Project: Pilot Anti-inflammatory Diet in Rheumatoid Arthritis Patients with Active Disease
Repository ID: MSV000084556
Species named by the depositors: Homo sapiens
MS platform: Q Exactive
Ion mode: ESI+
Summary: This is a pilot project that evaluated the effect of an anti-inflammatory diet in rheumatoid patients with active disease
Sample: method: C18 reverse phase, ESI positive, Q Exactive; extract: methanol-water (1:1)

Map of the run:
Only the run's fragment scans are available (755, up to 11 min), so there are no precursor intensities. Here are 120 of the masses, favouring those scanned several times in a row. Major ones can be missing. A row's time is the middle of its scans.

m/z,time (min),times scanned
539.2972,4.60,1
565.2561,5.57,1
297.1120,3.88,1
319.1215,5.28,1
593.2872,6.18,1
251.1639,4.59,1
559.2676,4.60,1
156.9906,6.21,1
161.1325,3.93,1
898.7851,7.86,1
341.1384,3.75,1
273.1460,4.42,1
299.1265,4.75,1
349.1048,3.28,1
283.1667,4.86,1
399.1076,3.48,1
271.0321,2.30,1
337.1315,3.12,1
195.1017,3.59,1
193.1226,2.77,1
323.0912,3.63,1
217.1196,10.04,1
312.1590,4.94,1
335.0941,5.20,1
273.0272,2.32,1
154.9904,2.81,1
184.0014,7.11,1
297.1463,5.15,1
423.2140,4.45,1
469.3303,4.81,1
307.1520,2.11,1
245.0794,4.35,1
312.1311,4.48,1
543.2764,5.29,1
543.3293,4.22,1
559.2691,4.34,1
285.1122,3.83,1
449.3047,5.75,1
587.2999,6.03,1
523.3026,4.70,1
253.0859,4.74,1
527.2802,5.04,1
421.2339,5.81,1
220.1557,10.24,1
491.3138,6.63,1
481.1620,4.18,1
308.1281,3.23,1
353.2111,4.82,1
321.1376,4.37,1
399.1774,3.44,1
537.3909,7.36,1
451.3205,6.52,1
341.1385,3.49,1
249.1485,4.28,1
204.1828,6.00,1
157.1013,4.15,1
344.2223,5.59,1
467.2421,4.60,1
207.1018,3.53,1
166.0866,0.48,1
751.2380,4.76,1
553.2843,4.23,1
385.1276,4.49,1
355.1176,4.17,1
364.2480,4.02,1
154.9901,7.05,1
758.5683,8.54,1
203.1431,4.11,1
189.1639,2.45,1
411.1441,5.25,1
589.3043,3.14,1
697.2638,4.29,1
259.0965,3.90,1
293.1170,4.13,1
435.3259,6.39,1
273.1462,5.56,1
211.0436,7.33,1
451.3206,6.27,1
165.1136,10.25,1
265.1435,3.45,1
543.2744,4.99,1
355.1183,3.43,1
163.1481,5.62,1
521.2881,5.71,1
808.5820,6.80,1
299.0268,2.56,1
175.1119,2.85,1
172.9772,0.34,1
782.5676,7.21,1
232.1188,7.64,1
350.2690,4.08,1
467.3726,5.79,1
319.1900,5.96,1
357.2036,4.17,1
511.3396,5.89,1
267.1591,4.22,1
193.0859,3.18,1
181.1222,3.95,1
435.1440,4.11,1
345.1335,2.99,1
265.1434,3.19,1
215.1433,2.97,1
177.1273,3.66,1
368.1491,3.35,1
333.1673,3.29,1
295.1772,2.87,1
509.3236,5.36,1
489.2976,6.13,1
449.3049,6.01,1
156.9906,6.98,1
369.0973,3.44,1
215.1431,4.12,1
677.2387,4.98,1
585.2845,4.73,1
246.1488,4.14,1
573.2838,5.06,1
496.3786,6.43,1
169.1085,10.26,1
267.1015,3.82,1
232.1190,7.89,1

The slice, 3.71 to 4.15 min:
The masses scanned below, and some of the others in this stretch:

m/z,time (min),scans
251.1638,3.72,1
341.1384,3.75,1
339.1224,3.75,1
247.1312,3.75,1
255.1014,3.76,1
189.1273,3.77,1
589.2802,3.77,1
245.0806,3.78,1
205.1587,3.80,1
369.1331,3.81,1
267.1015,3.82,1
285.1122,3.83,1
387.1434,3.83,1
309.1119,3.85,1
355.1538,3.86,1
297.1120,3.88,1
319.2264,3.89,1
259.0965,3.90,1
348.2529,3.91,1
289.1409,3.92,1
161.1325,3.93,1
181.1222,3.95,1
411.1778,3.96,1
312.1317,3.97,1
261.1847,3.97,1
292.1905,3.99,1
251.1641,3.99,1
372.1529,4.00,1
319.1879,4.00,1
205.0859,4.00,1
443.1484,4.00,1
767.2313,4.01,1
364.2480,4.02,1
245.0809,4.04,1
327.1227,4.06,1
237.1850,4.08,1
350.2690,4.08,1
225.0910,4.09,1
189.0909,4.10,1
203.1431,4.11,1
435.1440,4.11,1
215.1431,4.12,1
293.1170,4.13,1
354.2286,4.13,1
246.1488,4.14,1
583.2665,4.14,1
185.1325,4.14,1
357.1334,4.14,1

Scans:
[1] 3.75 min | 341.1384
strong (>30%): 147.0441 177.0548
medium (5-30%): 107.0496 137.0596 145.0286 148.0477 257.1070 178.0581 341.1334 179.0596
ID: Tentatively COc1cc(C=CC(=O)CC(=O)CCc2ccc(O)cc2)ccc1O or a related isomer (C20H20O5, [M+H]+). Likely class: Diarylheptanoids.
Fragment ions: 177.0548 C10H9O3+ | 147.0441 C9H7O2+ | 145.0286 C9H5O2+ | 137.0596 C8H9O2+ | 107.0496 C7H7O+
Possible structures for C20H20O5 [M+H]+ (probability): COc1cc(C=CC(=O)CC(=O)CCc2ccc(O)cc2)ccc1O, p=32% | none of these, p=68%

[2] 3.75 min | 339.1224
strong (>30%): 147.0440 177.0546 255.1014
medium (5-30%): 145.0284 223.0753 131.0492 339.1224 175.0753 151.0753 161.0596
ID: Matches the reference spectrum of Demethoxycurcumin. Formula C20H18O5, ion [M+H]+, structure COc1cc(C=CC(=O)CC(=O)C=Cc2ccc(O)cc2)ccc1O. Belongs to Phenylpropanoids and polyketides > Diarylheptanoids.
Fragment ions: 339.1224 precursor | 255.1014 C16H15O3+ (loss of C4H4O2) | 223.0753 C15H11O2+ | 177.0546 C10H9O3+ feruloyl acylium | 175.0753 C11H11O2+ | 161.0596 C10H9O2+ | 151.0753 C9H11O2+ | 147.0440 C9H7O2+ coumaroyl acylium | 145.0284 C9H5O2+ | 131.0492 C9H7O+

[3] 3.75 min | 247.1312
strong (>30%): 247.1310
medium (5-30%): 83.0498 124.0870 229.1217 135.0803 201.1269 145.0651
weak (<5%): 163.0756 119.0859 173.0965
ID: Losses from the precursor: H2O to 229.1217, CH2O2 to 201.1269. Low-mass fragments fit 124.0870 C6H10N3+, 119.0859 C9H11+, 83.0498 C5H7O+. Formula: undetermined. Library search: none.

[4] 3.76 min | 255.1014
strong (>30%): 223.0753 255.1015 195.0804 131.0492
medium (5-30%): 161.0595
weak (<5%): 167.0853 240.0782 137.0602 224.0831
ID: Ion formula C16H15O3+; adduct and structure open.
Fragment ions: 255.1015 precursor | 223.0753 C15H11O2+ (loss of CH4O) | 195.0804 C14H11O+ (loss of C2H4O2) | 167.0853 C13H11+ (loss of C3H4O3) | 161.0595 C10H9O2+ (loss of C6H6O) | 131.0492 C9H7O+

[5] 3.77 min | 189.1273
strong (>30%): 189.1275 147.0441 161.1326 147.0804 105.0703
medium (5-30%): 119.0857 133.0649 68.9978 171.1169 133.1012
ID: Ion formula C13H17O+; adduct and structure open.
Fragment ions: 189.1275 precursor | 171.1169 C13H15+ (loss of H2O) | 161.1326 C12H17+ (loss of CO) | 147.0804 C10H11O+ (loss of C3H6) | 133.1012 C10H13+ (loss of C3H4O) | 133.0649 C9H9O+ (loss of C4H8) | 119.0857 C9H11+ (loss of C4H6O) | 105.0703 C8H9+ (loss of C5H8O)

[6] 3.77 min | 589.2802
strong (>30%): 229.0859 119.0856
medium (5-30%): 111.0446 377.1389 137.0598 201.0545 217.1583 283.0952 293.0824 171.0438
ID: Low-mass fragments fit 119.0856 C9H11+, 111.0446 C6H7O2+. Formula: undetermined. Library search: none.

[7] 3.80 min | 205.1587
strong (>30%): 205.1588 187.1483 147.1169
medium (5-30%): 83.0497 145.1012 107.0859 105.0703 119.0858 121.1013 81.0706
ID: Ion formula C14H21O+; adduct and structure open.
Fragment ions: 205.1588 precursor | 187.1483 C14H19+ (loss of H2O) | 147.1169 C11H15+ (loss of C3H6O) | 145.1012 C11H13+ (loss of C3H8O) | 121.1013 C9H13+ (loss of C5H8O) | 119.0858 C9H11+ (loss of C5H10O) | 107.0859 C8H11+ (loss of C6H10O) | 105.0703 C8H9+ | 83.0497 C5H7O+ | 81.0706 C6H9+

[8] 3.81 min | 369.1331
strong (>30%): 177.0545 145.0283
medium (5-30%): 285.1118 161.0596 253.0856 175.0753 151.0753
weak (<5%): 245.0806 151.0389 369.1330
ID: Neutral formula C21H20O6 ([M+H]+); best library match curcumin, SMILES COc1cc(C=CC(=O)CC(=O)C=Cc2ccc(O)c(OC)c2)ccc1O. Alternative with the same formula: COc1cc(C=CC(=O)C=C(O)C=Cc2ccc(O)c(OC)c2)ccc1O.
Fragment ions: 369.1330 precursor | 285.1118 C17H17O4+ (loss of C4H4O2) | 253.0856 C16H13O3+ | 245.0806 C14H13O4+ | 177.0545 C10H9O3+ | 175.0753 C11H11O2+ | 161.0596 C10H9O2+ | 151.0753 C9H11O2+ | 151.0389 C8H7O3+ | 145.0283 C9H5O2+

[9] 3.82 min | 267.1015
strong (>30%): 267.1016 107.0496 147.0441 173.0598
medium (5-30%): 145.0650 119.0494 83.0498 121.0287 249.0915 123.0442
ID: Ion formula C17H15O3+; adduct and structure open.
Fragment ions: 267.1016 precursor | 249.0915 C17H13O2+ (loss of H2O) | 173.0598 C11H9O2+ (loss of C6H6O) | 147.0441 C9H7O2+ | 145.0650 C10H9O+ | 123.0442 C7H7O2+ | 121.0287 C7H5O2+ | 119.0494 C8H7O+ | 107.0496 C7H7O+ | 83.0498 C5H7O+

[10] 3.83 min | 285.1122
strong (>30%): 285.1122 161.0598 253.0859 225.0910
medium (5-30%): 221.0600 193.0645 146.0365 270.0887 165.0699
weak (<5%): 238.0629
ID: Ion formula C17H17O4+; adduct and structure open.
Fragment ions: 285.1122 precursor | 253.0859 C16H13O3+ (loss of CH4O) | 225.0910 C15H13O2+ (loss of C2H4O2) | 221.0600 C15H9O2+ | 193.0645 C14H9O+ (loss of C3H8O3) | 165.0699 C13H9+ | 161.0598 C10H9O2+

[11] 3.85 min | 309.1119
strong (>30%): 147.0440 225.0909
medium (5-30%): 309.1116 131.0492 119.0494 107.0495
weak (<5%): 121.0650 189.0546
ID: Putatively Bisdemethoxycurcumin (C19H16O4, [M+H]+): O=C(C=Cc1ccc(O)cc1)CC(=O)C=Cc1ccc(O)cc1 Could also be 5-hydroxy-1,7-bis(4-hydroxyphenyl)hepta-1,4,6-trien-3-one (O=C(C=Cc1ccc(O)cc1)C=C(O)C=Cc1ccc(O)cc1). (Phenylpropanoids and polyketides > Diarylheptanoids).
Fragment ions: 309.1116 precursor | 225.0909 C15H13O2+ (loss of C4H4O2) | 189.0546 C11H9O3+ | 147.0440 C9H7O2+ | 131.0492 C9H7O+ | 121.0650 C8H9O+ | 119.0494 C8H7O+ | 107.0495 C7H7O+

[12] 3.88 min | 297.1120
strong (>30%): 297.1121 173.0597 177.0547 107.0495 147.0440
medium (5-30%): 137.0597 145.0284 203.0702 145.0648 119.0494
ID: Ion formula C18H17O4+; adduct and structure open.
Fragment ions: 297.1121 precursor | 203.0702 C12H11O3+ (loss of C6H6O) | 177.0547 C10H9O3+ | 173.0597 C11H9O2+ | 147.0440 C9H7O2+ | 145.0648 C10H9O+ | 145.0284 C9H5O2+ | 137.0597 C8H9O2+ | 119.0494 C8H7O+ | 107.0495 C7H7O+

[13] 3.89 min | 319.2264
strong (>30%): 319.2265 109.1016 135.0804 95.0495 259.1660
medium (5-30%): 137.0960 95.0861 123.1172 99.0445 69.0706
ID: Ion formula C20H31O3+; adduct and structure open.
Fragment ions: 319.2265 precursor | 137.0960 C9H13O+ | 135.0804 C9H11O+ | 123.1172 C9H15+ | 109.1016 C8H13+ | 99.0445 C5H7O2+ | 95.0861 C7H11+ | 95.0495 C6H7O+ | 69.0706 C5H9+

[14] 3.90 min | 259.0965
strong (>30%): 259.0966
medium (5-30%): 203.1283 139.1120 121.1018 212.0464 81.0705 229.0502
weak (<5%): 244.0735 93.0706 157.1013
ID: Ion formula C15H15O4+; adduct and structure open.

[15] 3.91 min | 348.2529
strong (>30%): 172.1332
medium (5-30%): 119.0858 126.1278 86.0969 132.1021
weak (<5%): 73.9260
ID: Ion formula C21H34NO3+; adduct and structure open.
Fragment ions: 172.1332 C9H18NO2+ | 132.1021 C6H14NO2+ | 126.1278 C8H16N+ | 119.0858 C9H11+ | 86.0969 C5H12N+

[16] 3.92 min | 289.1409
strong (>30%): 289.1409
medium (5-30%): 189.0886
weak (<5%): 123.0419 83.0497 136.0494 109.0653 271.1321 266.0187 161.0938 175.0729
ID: Best ion formula, uncertain: C15H22NaO4+.
Fragment ions: 289.1409 precursor | 271.1321 C15H20NaO3+ (loss of H2O) | 189.0886 C10H14NaO2+ | 175.0729 C9H12NaO2+ | 161.0938 C9H14NaO+ | 123.0419 C5H8NaO2+ | 109.0653 C7H9O+ | 83.0497 C5H7O+

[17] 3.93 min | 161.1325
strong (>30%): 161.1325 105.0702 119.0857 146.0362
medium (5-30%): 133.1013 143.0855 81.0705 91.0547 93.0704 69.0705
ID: Ion formula C12H17+; adduct and structure open.
Fragment ions: 161.1325 precursor | 133.1013 C10H13+ (loss of C2H4) | 119.0857 C9H11+ (loss of C3H6) | 105.0702 C8H9+ (loss of C4H8) | 93.0704 C7H9+ (loss of C5H8) | 91.0547 C7H7+ (loss of C5H10) | 81.0705 C6H9+ (loss of C6H8) | 69.0705 C5H9+ (loss of C7H8)

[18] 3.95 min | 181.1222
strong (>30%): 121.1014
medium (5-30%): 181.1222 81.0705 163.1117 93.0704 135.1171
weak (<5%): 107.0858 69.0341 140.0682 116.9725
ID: C11H17O2+; most likely C11H16O2 as [M+H]+. No structure assigned.
Fragment ions: 181.1222 precursor | 163.1117 C11H15O+ (loss of H2O) | 135.1171 C10H15+ (loss of CH2O2) | 121.1014 C9H13+ (loss of C2H4O2) | 107.0858 C8H11+ (loss of C3H6O2) | 93.0704 C7H9+ (loss of C4H8O2) | 81.0705 C6H9+ | 69.0341 C4H5O+

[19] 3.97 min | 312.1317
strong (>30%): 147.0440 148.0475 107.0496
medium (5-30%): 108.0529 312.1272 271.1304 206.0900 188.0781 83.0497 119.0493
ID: Low-mass fragments fit 107.0496 C7H7O+, 83.0497 C5H7O+. Formula candidates: C10H23N3O6P+, score 0.40. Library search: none.

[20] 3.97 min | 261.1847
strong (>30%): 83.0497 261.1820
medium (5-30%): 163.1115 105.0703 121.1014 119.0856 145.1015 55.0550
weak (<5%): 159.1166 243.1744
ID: Ion formula C17H25O2+; adduct and structure open.
Fragment ions: 163.1115 C11H15O+ (loss of C6H10O) | 159.1166 C12H15+ | 145.1015 C11H13+ | 121.1014 C9H13+ | 119.0856 C9H11+ | 105.0703 C8H9+ | 83.0497 C5H7O+ | 55.0550 C4H7+

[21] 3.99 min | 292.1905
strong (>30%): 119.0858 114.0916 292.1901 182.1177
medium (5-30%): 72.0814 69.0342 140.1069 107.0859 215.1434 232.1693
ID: Ion formula C17H26NO3+; adduct and structure open.
Fragment ions: 292.1901 precursor | 232.1693 C15H22NO+ (loss of C2H4O2) | 215.1434 C15H19O+ (loss of C2H7NO2) | 182.1177 C10H16NO2+ | 140.1069 C8H14NO+ | 119.0858 C9H11+ | 114.0916 C6H12NO+ | 107.0859 C8H11+ | 72.0814 C4H10N+ | 69.0342 C4H5O+

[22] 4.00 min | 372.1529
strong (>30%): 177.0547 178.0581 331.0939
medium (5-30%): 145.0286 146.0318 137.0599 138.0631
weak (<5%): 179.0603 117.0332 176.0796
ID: Best ion formula, uncertain: C21H23O6+. What was isolated is the M+1 isotope of that ion.

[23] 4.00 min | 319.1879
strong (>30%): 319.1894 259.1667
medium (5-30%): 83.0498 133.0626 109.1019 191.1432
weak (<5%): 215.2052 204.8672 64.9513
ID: Best ion formula, uncertain: C17H28NaO4+.
Fragment ions: 319.1894 precursor | 259.1667 C15H24NaO2+ (loss of C2H4O2) | 191.1432 C13H19O+ | 133.0626 C7H10NaO+ | 109.1019 C8H13+ | 83.0498 C5H7O+

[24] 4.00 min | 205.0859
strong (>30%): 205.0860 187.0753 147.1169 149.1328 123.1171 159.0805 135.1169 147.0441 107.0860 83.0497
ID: C12H13O3+; most likely C12H12O3 as [M+H]+. No structure assigned.
Fragment ions: 205.0860 precursor | 187.0753 C12H11O2+ (loss of H2O) | 159.0805 C11H11O+ (loss of CH2O2) | 147.0441 C9H7O2+ (loss of C3H6O) | 107.0860 C8H11+ (loss of C4H2O3) | 83.0497 C5H7O+

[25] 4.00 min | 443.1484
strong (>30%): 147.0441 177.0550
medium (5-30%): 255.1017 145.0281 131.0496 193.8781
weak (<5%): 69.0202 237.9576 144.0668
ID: Best ion formula, uncertain: C27H23O6+.
Fragment ions: 255.1017 C16H15O3+ | 177.0550 C10H9O3+ | 147.0441 C9H7O2+ | 145.0281 C9H5O2+ | 131.0496 C9H7O+

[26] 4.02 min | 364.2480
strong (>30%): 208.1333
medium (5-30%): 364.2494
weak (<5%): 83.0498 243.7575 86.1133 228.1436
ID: Ion formula C21H34NO4+; adduct and structure open.
Fragment ions: 364.2494 precursor | 208.1333 C12H18NO2+ | 83.0498 C5H7O+

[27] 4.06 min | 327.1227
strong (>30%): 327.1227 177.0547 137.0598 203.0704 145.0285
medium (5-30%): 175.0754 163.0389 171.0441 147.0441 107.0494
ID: Ion formula C19H19O5+; adduct and structure open. Likely class: Cinnamic acids and derivatives.
Fragment ions: 327.1227 precursor | 203.0704 C12H11O3+ | 177.0547 C10H9O3+ | 175.0754 C11H11O2+ | 171.0441 C11H7O2+ | 163.0389 C9H7O3+ | 147.0441 C9H7O2+ | 145.0285 C9H5O2+ | 137.0598 C8H9O2+ | 107.0494 C7H7O+

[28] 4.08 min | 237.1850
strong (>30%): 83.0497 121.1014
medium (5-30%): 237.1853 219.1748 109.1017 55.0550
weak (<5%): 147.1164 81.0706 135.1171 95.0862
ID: Ion formula C15H25O2+; adduct and structure open.
Fragment ions: 237.1853 precursor | 219.1748 C15H23O+ (loss of H2O) | 121.1014 C9H13+ | 109.1017 C8H13+ | 83.0497 C5H7O+ | 55.0550 C4H7+

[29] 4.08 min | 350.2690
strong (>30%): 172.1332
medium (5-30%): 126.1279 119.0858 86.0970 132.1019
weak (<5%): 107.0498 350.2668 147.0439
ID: Ion formula C21H36NO3+; adduct and structure open. Likely class: Carboxylic acids and derivatives.
Fragment ions: 350.2668 precursor | 172.1332 C9H18NO2+ | 132.1019 C6H14NO2+ | 126.1279 C8H16N+ | 119.0858 C9H11+ | 86.0970 C5H12N+

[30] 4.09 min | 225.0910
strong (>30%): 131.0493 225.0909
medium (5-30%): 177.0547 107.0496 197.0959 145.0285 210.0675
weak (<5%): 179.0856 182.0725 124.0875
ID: Ion formula C15H13O2+; adduct and structure open.
Fragment ions: 225.0909 precursor | 197.0959 C14H13O+ (loss of CO) | 179.0856 C14H11+ (loss of CH2O2) | 145.0285 C9H5O2+ (loss of C6H8) | 131.0493 C9H7O+ (loss of C6H6O) | 107.0496 C7H7O+

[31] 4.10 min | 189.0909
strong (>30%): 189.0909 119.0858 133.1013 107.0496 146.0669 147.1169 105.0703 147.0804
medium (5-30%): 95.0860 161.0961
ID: Ion formula C12H13O2+; adduct and structure open.
Fragment ions: 189.0909 precursor | 161.0961 C11H13O+ (loss of CO) | 147.0804 C10H11O+ (loss of C2H2O) | 133.1013 C10H13+ (loss of C2O2) | 119.0858 C9H11+ (loss of C3H2O2) | 107.0496 C7H7O+ (loss of C5H6O) | 105.0703 C8H9+ (loss of C4H4O2)

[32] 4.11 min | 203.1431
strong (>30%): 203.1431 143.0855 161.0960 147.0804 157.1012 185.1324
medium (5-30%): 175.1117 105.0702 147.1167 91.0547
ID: Ion formula C14H19O+; adduct and structure open.
Fragment ions: 203.1431 precursor | 185.1324 C14H17+ (loss of H2O) | 175.1117 C12H15O+ (loss of C2H4) | 161.0960 C11H13O+ (loss of C3H6) | 157.1012 C12H13+ (loss of C2H6O) | 147.1167 C11H15+ (loss of C3H4O) | 147.0804 C10H11O+ (loss of C4H8) | 143.0855 C11H11+ (loss of C3H8O) | 105.0702 C8H9+ (loss of C6H10O) | 91.0547 C7H7+

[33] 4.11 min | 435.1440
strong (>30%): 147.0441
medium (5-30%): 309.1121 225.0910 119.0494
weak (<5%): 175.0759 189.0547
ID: Formula candidates: C25H23O7+, score 0.87. If right, neutral C25H22O7, [M+H]+. If C25H23O7+: assigned product ions: 309.1121 C19H17O4+, 225.0910 C15H13O2+, 175.0759 C11H11O2+, 147.0441 C9H7O2+, 119.0494 C8H7O+. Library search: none.

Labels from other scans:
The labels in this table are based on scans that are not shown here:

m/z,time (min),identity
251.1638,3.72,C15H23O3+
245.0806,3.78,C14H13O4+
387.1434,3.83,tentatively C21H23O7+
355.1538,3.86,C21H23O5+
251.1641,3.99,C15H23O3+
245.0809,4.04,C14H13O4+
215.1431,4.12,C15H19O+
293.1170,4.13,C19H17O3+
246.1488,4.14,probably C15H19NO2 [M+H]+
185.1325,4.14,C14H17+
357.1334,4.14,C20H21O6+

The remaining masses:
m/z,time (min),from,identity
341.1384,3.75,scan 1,"tentatively COc1cc(C=CC(=O)CC(=O)CCc2ccc(O)cc2)ccc1O or an isomer, C20H20O5 [M+H]+"
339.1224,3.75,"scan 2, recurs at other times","putatively Demethoxycurcumin, C20H18O5 [M+H]+ (perhaps background, or a peak's tail)"
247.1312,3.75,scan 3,no label
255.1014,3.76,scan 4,C16H15O3+
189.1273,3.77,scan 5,C13H17O+
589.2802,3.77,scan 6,no label
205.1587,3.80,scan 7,C14H21O+
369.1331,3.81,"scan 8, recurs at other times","putatively curcumin or an isomer, C21H20O6 [M+H]+ (perhaps background, or a peak's tail)"
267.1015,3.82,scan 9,C17H15O3+
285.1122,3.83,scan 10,C17H17O4+
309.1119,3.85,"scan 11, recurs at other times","putatively Bisdemethoxycurcumin or an isomer, C19H16O4 [M+H]+ (perhaps background, or a peak's tail)"
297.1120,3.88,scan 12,C18H17O4+
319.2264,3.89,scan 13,C20H31O3+
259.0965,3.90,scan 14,probably C15H15O4+
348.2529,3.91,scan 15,C21H34NO3+
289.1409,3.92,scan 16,tentatively C15H22NaO4+
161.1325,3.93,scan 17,C12H17+
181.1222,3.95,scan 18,probably C11H16O2 [M+H]+
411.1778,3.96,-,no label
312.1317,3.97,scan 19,no label
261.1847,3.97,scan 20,C17H25O2+
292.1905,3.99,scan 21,C17H26NO3+
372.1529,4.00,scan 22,perhaps an isotope peak of C21H23O6+
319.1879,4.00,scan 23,tentatively C17H28NaO4+
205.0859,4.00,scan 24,probably C12H12O3 [M+H]+
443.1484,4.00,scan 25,tentatively C27H23O6+
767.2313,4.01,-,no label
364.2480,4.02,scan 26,C21H34NO4+
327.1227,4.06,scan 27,C19H19O5+
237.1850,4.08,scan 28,C15H25O2+
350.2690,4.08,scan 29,C21H36NO3+
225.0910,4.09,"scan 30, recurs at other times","C15H13O2+ (perhaps background, or a peak's tail)"
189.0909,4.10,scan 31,C12H13O2+
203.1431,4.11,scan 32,C14H19O+
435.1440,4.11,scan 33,no label
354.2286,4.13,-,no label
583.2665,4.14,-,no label